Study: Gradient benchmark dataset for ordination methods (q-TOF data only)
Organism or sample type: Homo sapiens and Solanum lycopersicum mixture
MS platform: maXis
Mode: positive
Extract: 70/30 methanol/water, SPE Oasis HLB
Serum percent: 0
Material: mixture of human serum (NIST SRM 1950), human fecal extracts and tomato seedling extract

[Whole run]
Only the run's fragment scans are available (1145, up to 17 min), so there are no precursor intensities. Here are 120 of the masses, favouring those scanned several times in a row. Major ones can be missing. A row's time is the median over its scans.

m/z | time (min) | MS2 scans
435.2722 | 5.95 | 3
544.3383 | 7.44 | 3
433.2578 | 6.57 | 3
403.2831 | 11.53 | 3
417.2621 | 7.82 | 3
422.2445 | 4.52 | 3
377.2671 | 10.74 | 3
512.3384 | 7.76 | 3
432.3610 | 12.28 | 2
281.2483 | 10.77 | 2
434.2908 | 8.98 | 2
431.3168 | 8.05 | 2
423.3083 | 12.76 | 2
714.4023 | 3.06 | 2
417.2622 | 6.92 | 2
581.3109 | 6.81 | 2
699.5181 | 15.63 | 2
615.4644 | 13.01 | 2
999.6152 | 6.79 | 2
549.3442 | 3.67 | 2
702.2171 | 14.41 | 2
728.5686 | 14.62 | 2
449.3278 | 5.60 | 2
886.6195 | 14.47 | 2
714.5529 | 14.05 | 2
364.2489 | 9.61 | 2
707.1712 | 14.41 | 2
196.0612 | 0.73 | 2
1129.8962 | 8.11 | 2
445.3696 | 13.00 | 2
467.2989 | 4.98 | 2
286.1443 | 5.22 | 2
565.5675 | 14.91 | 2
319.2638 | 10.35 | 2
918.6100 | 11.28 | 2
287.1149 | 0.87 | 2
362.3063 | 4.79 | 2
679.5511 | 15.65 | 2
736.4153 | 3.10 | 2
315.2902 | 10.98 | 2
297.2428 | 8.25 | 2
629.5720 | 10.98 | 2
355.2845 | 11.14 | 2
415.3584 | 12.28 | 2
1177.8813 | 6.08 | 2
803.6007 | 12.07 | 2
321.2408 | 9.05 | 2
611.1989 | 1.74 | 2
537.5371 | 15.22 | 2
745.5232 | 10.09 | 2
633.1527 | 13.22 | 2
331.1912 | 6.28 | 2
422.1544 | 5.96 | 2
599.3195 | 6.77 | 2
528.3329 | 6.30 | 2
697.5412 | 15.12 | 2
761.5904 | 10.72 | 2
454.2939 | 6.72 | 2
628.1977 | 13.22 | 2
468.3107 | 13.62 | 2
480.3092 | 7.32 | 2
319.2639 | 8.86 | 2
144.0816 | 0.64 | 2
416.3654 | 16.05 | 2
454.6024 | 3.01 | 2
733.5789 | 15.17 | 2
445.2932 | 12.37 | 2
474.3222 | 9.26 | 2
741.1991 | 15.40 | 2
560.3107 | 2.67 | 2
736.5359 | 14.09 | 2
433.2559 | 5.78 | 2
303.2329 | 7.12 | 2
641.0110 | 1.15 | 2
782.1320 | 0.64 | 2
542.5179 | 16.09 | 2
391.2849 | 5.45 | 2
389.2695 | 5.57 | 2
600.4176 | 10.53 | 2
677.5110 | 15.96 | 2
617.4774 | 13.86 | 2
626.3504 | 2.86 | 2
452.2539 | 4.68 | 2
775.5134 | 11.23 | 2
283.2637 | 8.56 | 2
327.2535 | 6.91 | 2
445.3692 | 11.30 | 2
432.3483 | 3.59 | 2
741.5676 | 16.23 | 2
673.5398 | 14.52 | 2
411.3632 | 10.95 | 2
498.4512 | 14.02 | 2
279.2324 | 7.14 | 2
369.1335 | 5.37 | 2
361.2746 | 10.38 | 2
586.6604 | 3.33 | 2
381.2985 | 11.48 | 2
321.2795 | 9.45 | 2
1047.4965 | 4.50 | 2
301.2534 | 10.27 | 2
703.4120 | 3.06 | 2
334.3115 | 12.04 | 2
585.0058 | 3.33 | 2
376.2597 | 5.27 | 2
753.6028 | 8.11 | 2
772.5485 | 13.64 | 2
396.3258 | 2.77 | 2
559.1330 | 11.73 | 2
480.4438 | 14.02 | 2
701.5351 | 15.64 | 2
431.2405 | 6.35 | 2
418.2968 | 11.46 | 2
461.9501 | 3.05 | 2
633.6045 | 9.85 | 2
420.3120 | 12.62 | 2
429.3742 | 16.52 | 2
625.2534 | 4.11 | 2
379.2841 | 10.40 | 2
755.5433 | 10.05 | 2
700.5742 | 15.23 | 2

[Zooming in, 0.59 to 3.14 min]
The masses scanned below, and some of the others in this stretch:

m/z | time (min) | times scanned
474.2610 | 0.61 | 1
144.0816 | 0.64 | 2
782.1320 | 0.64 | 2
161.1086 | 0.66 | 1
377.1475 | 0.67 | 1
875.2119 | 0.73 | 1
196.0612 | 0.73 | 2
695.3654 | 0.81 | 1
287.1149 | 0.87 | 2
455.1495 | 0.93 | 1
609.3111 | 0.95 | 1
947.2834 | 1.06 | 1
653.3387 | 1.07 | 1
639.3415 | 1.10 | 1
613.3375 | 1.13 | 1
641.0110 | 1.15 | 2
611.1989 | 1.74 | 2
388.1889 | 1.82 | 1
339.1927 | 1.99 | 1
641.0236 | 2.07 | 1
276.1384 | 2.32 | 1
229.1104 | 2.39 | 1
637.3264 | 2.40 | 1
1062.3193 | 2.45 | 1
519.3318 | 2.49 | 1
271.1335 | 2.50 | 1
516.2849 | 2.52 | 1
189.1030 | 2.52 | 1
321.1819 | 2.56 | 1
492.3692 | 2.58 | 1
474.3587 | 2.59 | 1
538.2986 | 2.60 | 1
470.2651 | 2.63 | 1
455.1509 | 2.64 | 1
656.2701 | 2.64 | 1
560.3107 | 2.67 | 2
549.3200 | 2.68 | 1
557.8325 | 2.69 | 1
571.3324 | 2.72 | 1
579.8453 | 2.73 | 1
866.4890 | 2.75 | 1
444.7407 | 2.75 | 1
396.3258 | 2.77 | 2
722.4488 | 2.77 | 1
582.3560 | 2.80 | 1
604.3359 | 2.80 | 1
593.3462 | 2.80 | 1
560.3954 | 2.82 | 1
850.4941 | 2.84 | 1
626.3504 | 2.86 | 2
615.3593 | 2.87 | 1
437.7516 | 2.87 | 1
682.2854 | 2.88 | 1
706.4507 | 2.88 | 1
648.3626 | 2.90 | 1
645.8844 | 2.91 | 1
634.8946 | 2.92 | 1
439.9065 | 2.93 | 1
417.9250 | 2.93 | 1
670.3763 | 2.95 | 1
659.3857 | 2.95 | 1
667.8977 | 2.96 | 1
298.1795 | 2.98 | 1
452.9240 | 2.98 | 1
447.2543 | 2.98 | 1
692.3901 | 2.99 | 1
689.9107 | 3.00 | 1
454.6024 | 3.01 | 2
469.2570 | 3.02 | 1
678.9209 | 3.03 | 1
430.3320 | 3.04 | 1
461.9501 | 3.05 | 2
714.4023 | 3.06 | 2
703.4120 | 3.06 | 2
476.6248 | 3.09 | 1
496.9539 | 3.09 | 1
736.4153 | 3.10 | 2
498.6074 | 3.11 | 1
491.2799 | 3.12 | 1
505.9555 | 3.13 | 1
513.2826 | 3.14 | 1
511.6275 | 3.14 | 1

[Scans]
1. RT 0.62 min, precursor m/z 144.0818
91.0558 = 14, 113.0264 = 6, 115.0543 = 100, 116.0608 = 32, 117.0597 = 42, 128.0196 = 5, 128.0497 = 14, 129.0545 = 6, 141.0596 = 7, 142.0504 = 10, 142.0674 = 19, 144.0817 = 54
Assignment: Tentative composition C10H10N+. This scan alone may not settle the call.

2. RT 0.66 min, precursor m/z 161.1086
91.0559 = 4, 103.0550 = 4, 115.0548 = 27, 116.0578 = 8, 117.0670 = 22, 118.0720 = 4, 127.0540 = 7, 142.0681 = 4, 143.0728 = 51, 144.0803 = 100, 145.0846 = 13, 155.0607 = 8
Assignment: Likely Tryptamine, NCCc1c[nH]c2ccccc12 (C10H12N2, [M+H]+). Class: Indoles and derivatives.
Chance of each structure for C10H12N2 [M+H]+: Tryptamine, NCCc1c[nH]c2ccccc12 (83%) | something else (17%)
Peak formulas, by exact mass: 144.0803 = C10H10N+ loss of NH3 | 143.0728 = C10H9N+• | 115.0548 = C9H7+ loss of CH6N2

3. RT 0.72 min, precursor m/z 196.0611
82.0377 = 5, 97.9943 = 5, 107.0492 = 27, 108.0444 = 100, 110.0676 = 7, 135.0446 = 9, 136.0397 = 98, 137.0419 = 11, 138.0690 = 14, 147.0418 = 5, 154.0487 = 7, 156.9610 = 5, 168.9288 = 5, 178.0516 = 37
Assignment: N-Acetyl Mesalazine, CC(=O)Nc1ccc(O)c(C(=O)O)c1; C9H9NO4, [M+H]+. No standard was run. Class: Benzene and substituted derivatives. This scan alone may not settle the call.
Chance of each structure for C9H9NO4 [M+H]+: N-Acetyl Mesalazine, CC(=O)Nc1ccc(O)c(C(=O)O)c1 (91%) | something else (9%)
Peak formulas, by exact mass: 136.0397 = C7H6NO2+ loss of C2H4O2 | 135.0446 = C8H7O2+ loss of CH3NO2 | 108.0444 = C6H6NO+ loss of C3H4O3 | 107.0492 = C7H7O+ loss of C2H3NO3

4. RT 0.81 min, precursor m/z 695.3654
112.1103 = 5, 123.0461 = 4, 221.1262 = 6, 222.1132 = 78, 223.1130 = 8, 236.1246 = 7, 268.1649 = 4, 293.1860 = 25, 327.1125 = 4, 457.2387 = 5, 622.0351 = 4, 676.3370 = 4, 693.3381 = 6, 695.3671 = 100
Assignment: Ion C37H51N4O9+, likely [M+H]+ of C37H50N4O9; structure open. Class: Phenols.
Chance of each structure for C37H50N4O9 [M+H]+: NCCCN(CCCCN(CCCNC(=O)CCc1ccc(O)c(O)c1)C(=O)CCc1ccc(O)c(O)c1)C(=O)CCc1ccc(O)c(O)c1 (19%) | O=C(CCc1ccc(O)c(O)c1)NCCCNCCCCN(CCCNC(=O)CCc1ccc(O)c(O)c1)C(=O)CCc1ccc(O)c(O)c1 (in silico) (19%) | something else (62%)
Peak formulas, by exact mass: 695.3671 = precursor | 457.2387 = C30H33O4+ | 327.1125 = C21H15N2O2+ | 293.1860 = C16H25N2O3+ | 268.1649 = C13H22N3O3+ | 236.1246 = C8H18N3O5+ | 222.1132 = C12H16NO3+

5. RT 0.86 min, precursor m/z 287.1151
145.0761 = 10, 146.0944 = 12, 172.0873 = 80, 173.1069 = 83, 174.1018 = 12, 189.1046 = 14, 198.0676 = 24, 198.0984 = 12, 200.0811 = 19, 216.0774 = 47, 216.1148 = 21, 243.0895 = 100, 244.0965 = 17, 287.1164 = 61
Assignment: Ranked ion formulas (unconfirmed): C14H15N4O3+ 0.14. Losses from the precursor: C2H8NO4P to 146.0944. Small ions: 173.1069 C11H13N2+, 145.0761 C9H9N2+.

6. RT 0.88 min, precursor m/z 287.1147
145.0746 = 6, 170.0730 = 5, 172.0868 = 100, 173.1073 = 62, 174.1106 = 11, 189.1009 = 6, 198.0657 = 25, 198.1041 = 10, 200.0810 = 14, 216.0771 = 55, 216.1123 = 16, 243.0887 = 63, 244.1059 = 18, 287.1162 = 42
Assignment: Ion C14H15N4O3+, likely [M+H]+ of C14H14N4O3; structure open. Class: Pteridines and derivatives.
Chance of each structure for C14H14N4O3 [M+H]+: 10-(2-hydroxyethyl)-7,8-dimethylbenzo[g]pteridine-2,4-dione, Cc1cc2nc3c(=O)[nH]c(=O)nc-3n(CCO)c2cc1C (57%) | something else (43%)
Peak formulas, by exact mass: 287.1162 = precursor | 243.0887 = C12H11N4O2+ loss of C2H4O | 216.1123 = C12H14N3O+ loss of C2HNO2 | 216.0771 = C11H10N3O2+ loss of C3H5NO | 200.0810 = C11H10N3O+ loss of C3H5NO2 | 198.0657 = C11H8N3O+ loss of C3H7NO2 | 173.1073 = C11H13N2+ | 172.0868 = C10H10N3+

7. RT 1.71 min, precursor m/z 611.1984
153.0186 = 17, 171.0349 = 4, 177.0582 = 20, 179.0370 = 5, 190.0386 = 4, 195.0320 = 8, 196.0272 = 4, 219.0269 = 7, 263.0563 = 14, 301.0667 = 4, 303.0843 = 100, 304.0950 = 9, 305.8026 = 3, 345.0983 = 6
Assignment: Composition C28H35O15+; not identified further. This scan alone may not settle the call.

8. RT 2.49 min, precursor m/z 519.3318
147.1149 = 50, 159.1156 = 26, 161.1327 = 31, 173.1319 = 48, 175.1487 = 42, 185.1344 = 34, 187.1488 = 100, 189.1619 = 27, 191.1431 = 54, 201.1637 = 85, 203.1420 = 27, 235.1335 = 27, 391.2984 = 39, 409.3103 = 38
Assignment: Likely CC1(C)CCC2(C(=O)O)CCC3(C)C(=CCC4C5(C)CC(O)C(O)C(C)(C(=O)O)C5CCC43C)C2C1O or a close isomer (C30H46O7, [M+H]+). Class: Prenol lipids.
Peak formulas, by exact mass: 409.3103 = C28H41O2+ | 391.2984 = C28H39O+ | 235.1335 = C14H19O3+ | 201.1637 = C15H21+ | 191.1431 = C13H19O+ | 187.1488 = C14H19+ | 175.1487 = C13H19+ | 173.1319 = C13H17+ | 161.1327 = C12H17+

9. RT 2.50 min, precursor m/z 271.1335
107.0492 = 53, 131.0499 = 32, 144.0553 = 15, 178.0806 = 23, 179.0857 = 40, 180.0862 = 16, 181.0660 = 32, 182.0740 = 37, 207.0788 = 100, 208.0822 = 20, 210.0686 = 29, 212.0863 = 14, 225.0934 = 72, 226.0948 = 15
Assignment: Small ions: 107.0492 C7H7O+.

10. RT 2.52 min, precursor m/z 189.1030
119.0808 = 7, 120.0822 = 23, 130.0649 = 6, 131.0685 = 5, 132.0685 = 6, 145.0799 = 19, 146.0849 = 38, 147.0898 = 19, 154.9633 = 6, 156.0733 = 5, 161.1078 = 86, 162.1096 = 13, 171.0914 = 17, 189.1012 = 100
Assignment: Tentative composition C11H13N2O+. This scan alone may not settle the call.
Peak formulas, by exact mass: 189.1012 = precursor | 171.0914 = C11H11N2+ loss of H2O | 161.1078 = C10H13N2+ loss of CO | 146.0849 = C9H10N2+• | 130.0649 = C9H8N+ loss of C2H5NO

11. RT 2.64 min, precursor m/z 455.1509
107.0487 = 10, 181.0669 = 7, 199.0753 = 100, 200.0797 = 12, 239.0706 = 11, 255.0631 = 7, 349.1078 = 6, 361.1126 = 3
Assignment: Ion C28H23O6+, likely [M+H]+ of C28H22O6; structure open.
Peak formulas, by exact mass: 349.1078 = C21H17O5+ | 239.0706 = C15H11O3+ | 199.0753 = C13H11O2+ | 107.0487 = C7H7O+

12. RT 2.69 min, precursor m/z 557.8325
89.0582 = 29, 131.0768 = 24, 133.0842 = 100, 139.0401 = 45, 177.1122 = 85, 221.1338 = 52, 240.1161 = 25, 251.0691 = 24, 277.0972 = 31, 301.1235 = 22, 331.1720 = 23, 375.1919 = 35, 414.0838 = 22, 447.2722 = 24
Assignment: Unassigned.

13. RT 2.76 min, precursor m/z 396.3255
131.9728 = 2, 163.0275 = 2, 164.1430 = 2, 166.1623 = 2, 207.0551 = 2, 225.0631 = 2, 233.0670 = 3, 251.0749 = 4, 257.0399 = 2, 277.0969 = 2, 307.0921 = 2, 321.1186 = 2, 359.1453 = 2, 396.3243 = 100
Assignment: Small ions: 164.1430 C11H18N+.

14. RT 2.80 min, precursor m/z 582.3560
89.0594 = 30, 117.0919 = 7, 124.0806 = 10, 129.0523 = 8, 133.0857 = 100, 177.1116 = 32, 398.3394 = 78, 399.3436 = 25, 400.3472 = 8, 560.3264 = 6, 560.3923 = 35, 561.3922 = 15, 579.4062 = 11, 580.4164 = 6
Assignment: Small ions: 133.0857 C6H13O3+, 89.0594 C4H9O2+. Commonly read as 133.0857 (polyethylene glycol unit), 89.0594 (polyethylene glycol unit), though other structures fit.

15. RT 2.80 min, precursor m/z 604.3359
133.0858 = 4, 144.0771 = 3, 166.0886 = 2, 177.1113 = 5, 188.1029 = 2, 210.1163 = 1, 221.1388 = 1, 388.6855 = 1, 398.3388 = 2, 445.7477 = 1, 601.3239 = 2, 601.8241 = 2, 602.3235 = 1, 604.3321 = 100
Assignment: Small ions: 144.0771 C5H10N3O2+, 133.0858 C6H13O3+. Commonly read as 133.0858 (polyethylene glycol unit), though other structures fit.

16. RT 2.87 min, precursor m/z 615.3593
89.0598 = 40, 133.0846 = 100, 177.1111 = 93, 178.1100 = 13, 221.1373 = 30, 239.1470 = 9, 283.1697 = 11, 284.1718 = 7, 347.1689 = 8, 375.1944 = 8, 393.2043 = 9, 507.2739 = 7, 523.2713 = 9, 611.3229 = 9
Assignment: Small ions: 89.0598 C4H9O2+. Commonly read as 89.0598 (polyethylene glycol unit), though other structures fit.

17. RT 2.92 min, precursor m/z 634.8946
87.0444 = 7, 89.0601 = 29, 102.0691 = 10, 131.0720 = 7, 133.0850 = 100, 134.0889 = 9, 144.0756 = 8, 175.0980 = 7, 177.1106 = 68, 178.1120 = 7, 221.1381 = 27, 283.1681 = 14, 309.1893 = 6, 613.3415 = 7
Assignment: Small ions: 89.0601 C4H9O2+, 87.0444 C4H7O2+. Commonly read as 89.0601 (polyethylene glycol unit), though other structures fit.

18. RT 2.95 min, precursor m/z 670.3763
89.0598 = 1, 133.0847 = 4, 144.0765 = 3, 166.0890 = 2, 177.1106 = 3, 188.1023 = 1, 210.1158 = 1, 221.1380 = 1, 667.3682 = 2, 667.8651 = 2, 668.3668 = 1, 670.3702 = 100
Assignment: Small ions: 144.0765 C5H10N3O2+, 89.0598 C4H9O2+. Commonly read as 89.0598 (polyethylene glycol unit), though other structures fit.

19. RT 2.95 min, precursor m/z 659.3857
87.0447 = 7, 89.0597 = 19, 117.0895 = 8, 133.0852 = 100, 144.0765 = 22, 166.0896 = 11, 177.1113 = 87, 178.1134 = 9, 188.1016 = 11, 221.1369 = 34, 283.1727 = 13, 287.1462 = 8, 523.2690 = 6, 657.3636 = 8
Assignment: Small ions: 144.0765 C5H10N3O2+, 89.0597 C4H9O2+, 87.0447 C4H7O2+. Commonly read as 89.0597 (polyethylene glycol unit), though other structures fit.

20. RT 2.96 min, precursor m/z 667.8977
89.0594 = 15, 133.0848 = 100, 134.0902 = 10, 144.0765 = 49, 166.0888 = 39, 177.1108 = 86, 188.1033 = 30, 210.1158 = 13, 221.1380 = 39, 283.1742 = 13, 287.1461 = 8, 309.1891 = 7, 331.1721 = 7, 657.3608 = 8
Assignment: Small ions: 144.0765 C5H10N3O2+, 89.0594 C4H9O2+.

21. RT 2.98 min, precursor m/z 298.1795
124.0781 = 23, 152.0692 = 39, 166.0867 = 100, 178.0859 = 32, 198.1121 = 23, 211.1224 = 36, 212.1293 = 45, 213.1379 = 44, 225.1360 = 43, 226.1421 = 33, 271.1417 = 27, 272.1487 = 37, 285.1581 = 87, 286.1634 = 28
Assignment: Small ions: 166.0867 C9H12NO2+.

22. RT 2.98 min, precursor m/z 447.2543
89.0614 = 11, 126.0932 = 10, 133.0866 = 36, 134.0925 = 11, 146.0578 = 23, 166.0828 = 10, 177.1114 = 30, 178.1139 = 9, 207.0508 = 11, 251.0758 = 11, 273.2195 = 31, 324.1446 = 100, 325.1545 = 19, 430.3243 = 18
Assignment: Small ions: 133.0866 C6H13O3+. Commonly read as 133.0866 (polyethylene glycol unit), though other structures fit.

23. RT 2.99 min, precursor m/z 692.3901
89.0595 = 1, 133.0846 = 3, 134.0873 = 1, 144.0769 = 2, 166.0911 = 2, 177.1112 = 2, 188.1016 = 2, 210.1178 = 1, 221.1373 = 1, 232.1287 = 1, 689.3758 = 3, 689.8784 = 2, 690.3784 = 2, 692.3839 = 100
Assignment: Small ions: 144.0769 C5H10N3O2+, 89.0595 C4H9O2+. Commonly read as 89.0595 (polyethylene glycol unit), though other structures fit.

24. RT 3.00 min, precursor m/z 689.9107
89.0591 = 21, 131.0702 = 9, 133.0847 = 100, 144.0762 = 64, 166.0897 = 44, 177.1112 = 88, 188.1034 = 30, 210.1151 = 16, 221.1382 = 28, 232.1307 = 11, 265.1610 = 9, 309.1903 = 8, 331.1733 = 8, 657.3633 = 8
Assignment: Small ions: 144.0762 C5H10N3O2+, 131.0702 C6H11O3+.

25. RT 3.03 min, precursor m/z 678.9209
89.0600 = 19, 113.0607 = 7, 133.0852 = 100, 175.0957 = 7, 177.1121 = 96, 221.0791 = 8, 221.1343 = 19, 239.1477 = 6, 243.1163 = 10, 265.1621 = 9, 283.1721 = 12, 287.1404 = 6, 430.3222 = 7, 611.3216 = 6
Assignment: Small ions: 89.0600 C4H9O2+. Commonly read as 89.0600 (polyethylene glycol unit), though other structures fit.

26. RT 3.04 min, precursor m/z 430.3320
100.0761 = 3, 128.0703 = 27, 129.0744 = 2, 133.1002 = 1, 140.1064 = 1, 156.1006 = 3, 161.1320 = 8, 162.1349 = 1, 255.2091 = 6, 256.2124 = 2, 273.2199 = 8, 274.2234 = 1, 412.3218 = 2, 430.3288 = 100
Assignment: Ranked ion formulas (unconfirmed): C27H44NO3+ 0.88. Assuming C27H44NO3+: assigned ions: 412.3218 C27H42NO2+, 161.1320 C12H17+, 140.1064 C8H14NO+, 128.0703 C6H10NO2+, 100.0761 C5H10NO+.

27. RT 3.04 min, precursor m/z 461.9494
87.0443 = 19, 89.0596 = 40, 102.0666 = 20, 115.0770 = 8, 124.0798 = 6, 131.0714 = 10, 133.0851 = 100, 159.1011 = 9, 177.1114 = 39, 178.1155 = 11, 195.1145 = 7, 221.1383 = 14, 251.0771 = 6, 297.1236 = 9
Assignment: Small ions: 89.0596 C4H9O2+, 87.0443 C4H7O2+. Commonly read as 89.0596 (polyethylene glycol unit), though other structures fit.

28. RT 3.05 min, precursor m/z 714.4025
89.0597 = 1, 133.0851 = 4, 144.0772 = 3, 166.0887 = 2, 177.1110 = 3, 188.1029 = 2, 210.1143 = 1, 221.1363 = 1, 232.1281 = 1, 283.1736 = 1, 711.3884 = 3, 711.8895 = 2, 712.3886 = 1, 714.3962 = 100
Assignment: Small ions: 144.0772 C5H10N3O2+, 89.0597 C4H9O2+. Commonly read as 89.0597 (polyethylene glycol unit), though other structures fit.

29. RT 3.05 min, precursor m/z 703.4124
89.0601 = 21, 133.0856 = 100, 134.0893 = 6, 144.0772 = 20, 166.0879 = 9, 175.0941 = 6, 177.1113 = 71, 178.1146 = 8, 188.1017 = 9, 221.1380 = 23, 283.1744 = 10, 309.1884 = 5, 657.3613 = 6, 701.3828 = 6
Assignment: Small ions: 144.0772 C5H10N3O2+, 89.0601 C4H9O2+. Commonly read as 89.0601 (polyethylene glycol unit), though other structures fit.

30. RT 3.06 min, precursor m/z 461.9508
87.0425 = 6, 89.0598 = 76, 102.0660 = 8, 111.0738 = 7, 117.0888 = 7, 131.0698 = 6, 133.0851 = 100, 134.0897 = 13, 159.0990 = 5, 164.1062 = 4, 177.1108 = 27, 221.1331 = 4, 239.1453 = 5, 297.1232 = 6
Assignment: Small ions: 102.0660 C3H8N3O+, 89.0598 C4H9O2+. Commonly read as 89.0598 (polyethylene glycol unit), though other structures fit.

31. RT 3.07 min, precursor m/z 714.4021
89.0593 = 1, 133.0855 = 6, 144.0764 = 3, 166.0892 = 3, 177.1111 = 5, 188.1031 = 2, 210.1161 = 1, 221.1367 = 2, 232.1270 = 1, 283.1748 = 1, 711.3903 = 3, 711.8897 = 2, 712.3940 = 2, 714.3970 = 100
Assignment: Small ions: 144.0764 C5H10N3O2+, 89.0593 C4H9O2+.

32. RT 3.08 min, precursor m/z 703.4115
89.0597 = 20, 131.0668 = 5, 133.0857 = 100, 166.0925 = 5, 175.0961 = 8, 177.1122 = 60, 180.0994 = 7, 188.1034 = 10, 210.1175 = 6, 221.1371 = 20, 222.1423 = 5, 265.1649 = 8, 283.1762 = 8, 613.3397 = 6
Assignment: Small ions: 133.0857 C6H13O3+, 89.0597 C4H9O2+. Commonly read as 133.0857 (polyethylene glycol unit), 89.0597 (polyethylene glycol unit), though other structures fit.

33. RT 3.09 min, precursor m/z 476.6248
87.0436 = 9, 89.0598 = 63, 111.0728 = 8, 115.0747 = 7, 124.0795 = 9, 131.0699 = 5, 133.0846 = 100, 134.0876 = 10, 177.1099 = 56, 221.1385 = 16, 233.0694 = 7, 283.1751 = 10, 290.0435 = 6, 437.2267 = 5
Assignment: Small ions: 89.0598 C4H9O2+, 87.0436 C4H7O2+. Commonly read as 89.0598 (polyethylene glycol unit), though other structures fit.

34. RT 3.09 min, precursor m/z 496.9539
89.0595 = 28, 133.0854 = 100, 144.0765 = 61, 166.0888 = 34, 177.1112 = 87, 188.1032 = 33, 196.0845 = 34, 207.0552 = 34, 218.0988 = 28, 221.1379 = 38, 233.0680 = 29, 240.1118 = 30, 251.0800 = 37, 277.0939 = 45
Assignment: Small ions: 144.0765 C5H10N3O2+, 89.0595 C4H9O2+. Commonly read as 89.0595 (polyethylene glycol unit), though other structures fit.

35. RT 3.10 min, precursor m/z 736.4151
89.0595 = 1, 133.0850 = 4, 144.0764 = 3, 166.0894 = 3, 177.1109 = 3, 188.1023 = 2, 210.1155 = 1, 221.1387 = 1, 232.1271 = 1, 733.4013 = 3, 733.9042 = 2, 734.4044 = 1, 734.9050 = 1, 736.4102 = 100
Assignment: Small ions: 144.0764 C5H10N3O2+, 89.0595 C4H9O2+. Commonly read as 89.0595 (polyethylene glycol unit), though other structures fit.

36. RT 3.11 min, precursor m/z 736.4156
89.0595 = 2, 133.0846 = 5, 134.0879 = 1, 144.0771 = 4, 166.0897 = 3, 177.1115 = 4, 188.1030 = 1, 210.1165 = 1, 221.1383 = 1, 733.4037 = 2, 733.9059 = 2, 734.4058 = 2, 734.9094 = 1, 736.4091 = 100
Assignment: Small ions: 144.0771 C5H10N3O2+, 89.0595 C4H9O2+. Commonly read as 89.0595 (polyethylene glycol unit), though other structures fit.

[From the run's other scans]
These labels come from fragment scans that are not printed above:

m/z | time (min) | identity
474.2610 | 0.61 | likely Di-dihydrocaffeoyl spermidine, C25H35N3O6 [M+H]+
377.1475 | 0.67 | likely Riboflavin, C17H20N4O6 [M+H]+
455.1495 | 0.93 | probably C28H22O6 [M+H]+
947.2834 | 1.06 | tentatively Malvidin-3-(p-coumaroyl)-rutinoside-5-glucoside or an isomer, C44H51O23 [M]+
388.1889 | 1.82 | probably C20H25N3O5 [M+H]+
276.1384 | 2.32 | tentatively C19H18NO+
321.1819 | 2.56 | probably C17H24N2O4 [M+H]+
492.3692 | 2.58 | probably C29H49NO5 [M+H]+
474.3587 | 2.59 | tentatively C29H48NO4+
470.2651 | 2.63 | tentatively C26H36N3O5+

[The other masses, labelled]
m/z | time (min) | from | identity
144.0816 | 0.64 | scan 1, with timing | probably [M+H-NH3]+ of the molecule that gives 161.1086 (likely Tryptamine)
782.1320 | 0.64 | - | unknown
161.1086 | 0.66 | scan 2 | likely Tryptamine, C10H12N2 [M+H]+
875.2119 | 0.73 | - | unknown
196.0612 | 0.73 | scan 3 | likely N-Acetyl Mesalazine, C9H9NO4 [M+H]+
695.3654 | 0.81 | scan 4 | probably C37H50N4O9 [M+H]+
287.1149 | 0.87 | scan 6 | probably C14H14N4O3 [M+H]+
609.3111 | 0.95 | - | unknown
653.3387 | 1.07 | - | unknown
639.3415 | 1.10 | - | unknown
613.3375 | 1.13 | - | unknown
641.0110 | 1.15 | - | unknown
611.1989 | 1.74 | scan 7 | probably C28H35O15+
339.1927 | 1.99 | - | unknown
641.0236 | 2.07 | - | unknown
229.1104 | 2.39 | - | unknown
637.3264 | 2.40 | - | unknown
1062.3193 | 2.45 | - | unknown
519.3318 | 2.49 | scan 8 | likely CC1(C)CCC2(C(=O)O)CCC3(C)C(=CCC4C5(C)CC(O)C(O)C(C)(C(=O)O)C5CCC43C)C2C1O or an isomer, C30H46O7 [M+H]+
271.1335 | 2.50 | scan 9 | unknown
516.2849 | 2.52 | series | likely a PEG-type polymer or detergent, one of a series with steps of C2H4O
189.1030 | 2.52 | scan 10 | tentatively C11H13N2O+
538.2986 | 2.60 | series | likely a PEG-type polymer or detergent, one of a series with steps of C2H4O
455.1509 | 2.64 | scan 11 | probably C28H22O6 [M+H]+
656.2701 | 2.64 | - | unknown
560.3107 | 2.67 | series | likely a PEG-type polymer or detergent, one of a series with steps of C2H4O
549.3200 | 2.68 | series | likely a PEG-type polymer or detergent, one of a series with steps of C2H4O
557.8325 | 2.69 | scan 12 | unknown
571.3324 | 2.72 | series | likely a PEG-type polymer or detergent, one of a series with steps of C2H4O
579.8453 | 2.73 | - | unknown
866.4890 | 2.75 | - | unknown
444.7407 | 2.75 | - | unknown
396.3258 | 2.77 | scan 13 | unknown
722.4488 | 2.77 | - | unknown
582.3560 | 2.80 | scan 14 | unknown
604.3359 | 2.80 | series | likely a PEG-type polymer or detergent, one of a series with steps of C2H4O
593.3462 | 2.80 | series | likely a PEG-type polymer or detergent, one of a series with steps of C2H4O
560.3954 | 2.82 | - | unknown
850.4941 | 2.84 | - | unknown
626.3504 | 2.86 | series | likely a PEG-type polymer or detergent, one of a series with steps of C2H4O
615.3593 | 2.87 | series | likely a PEG-type polymer or detergent, one of a series with steps of C2H4O
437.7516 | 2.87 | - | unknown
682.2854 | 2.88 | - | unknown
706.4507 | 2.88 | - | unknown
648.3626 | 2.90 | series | likely a PEG-type polymer or detergent, one of a series with steps of C2H4O
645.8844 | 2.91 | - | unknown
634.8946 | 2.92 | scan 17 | unknown
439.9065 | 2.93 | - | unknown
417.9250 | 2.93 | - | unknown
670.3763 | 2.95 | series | likely a PEG-type polymer or detergent, one of a series with steps of C2H4O
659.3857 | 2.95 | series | likely a PEG-type polymer or detergent, one of a series with steps of C2H4O
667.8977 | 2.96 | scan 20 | unknown
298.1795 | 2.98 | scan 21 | unknown
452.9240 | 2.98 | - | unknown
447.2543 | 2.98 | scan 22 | unknown
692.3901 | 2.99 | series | likely a PEG-type polymer or detergent, one of a series with steps of C2H4O
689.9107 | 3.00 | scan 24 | unknown
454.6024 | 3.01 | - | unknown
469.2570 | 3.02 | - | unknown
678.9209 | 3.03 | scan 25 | unknown
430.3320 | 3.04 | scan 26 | unknown
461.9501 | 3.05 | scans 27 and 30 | unknown
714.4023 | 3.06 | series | likely a PEG-type polymer or detergent, one of a series with steps of C2H4O
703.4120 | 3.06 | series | likely a PEG-type polymer or detergent, one of a series with steps of C2H4O
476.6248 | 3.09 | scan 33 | unknown
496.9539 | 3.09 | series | likely a PEG-type polymer or detergent, one of a series with steps of C2H4O
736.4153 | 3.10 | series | likely a PEG-type polymer or detergent, one of a series with steps of C2H4O
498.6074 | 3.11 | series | likely a PEG-type polymer or detergent, one of a series with steps of C2H4O
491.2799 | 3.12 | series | likely a PEG-type polymer or detergent, one of a series with steps of C2H4O
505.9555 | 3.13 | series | likely a PEG-type polymer or detergent, one of a series with steps of C2H4O
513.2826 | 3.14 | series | likely a PEG-type polymer or detergent, one of a series with steps of C2H4O
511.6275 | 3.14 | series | likely a PEG-type polymer or detergent, one of a series with steps of C2H4O

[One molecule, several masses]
- At 0.66 min, 2 masses probably come from one molecule, likely Tryptamine (C10H12N2): 161.1086 [M+H]+ and 144.0816 [M+H-NH3]+.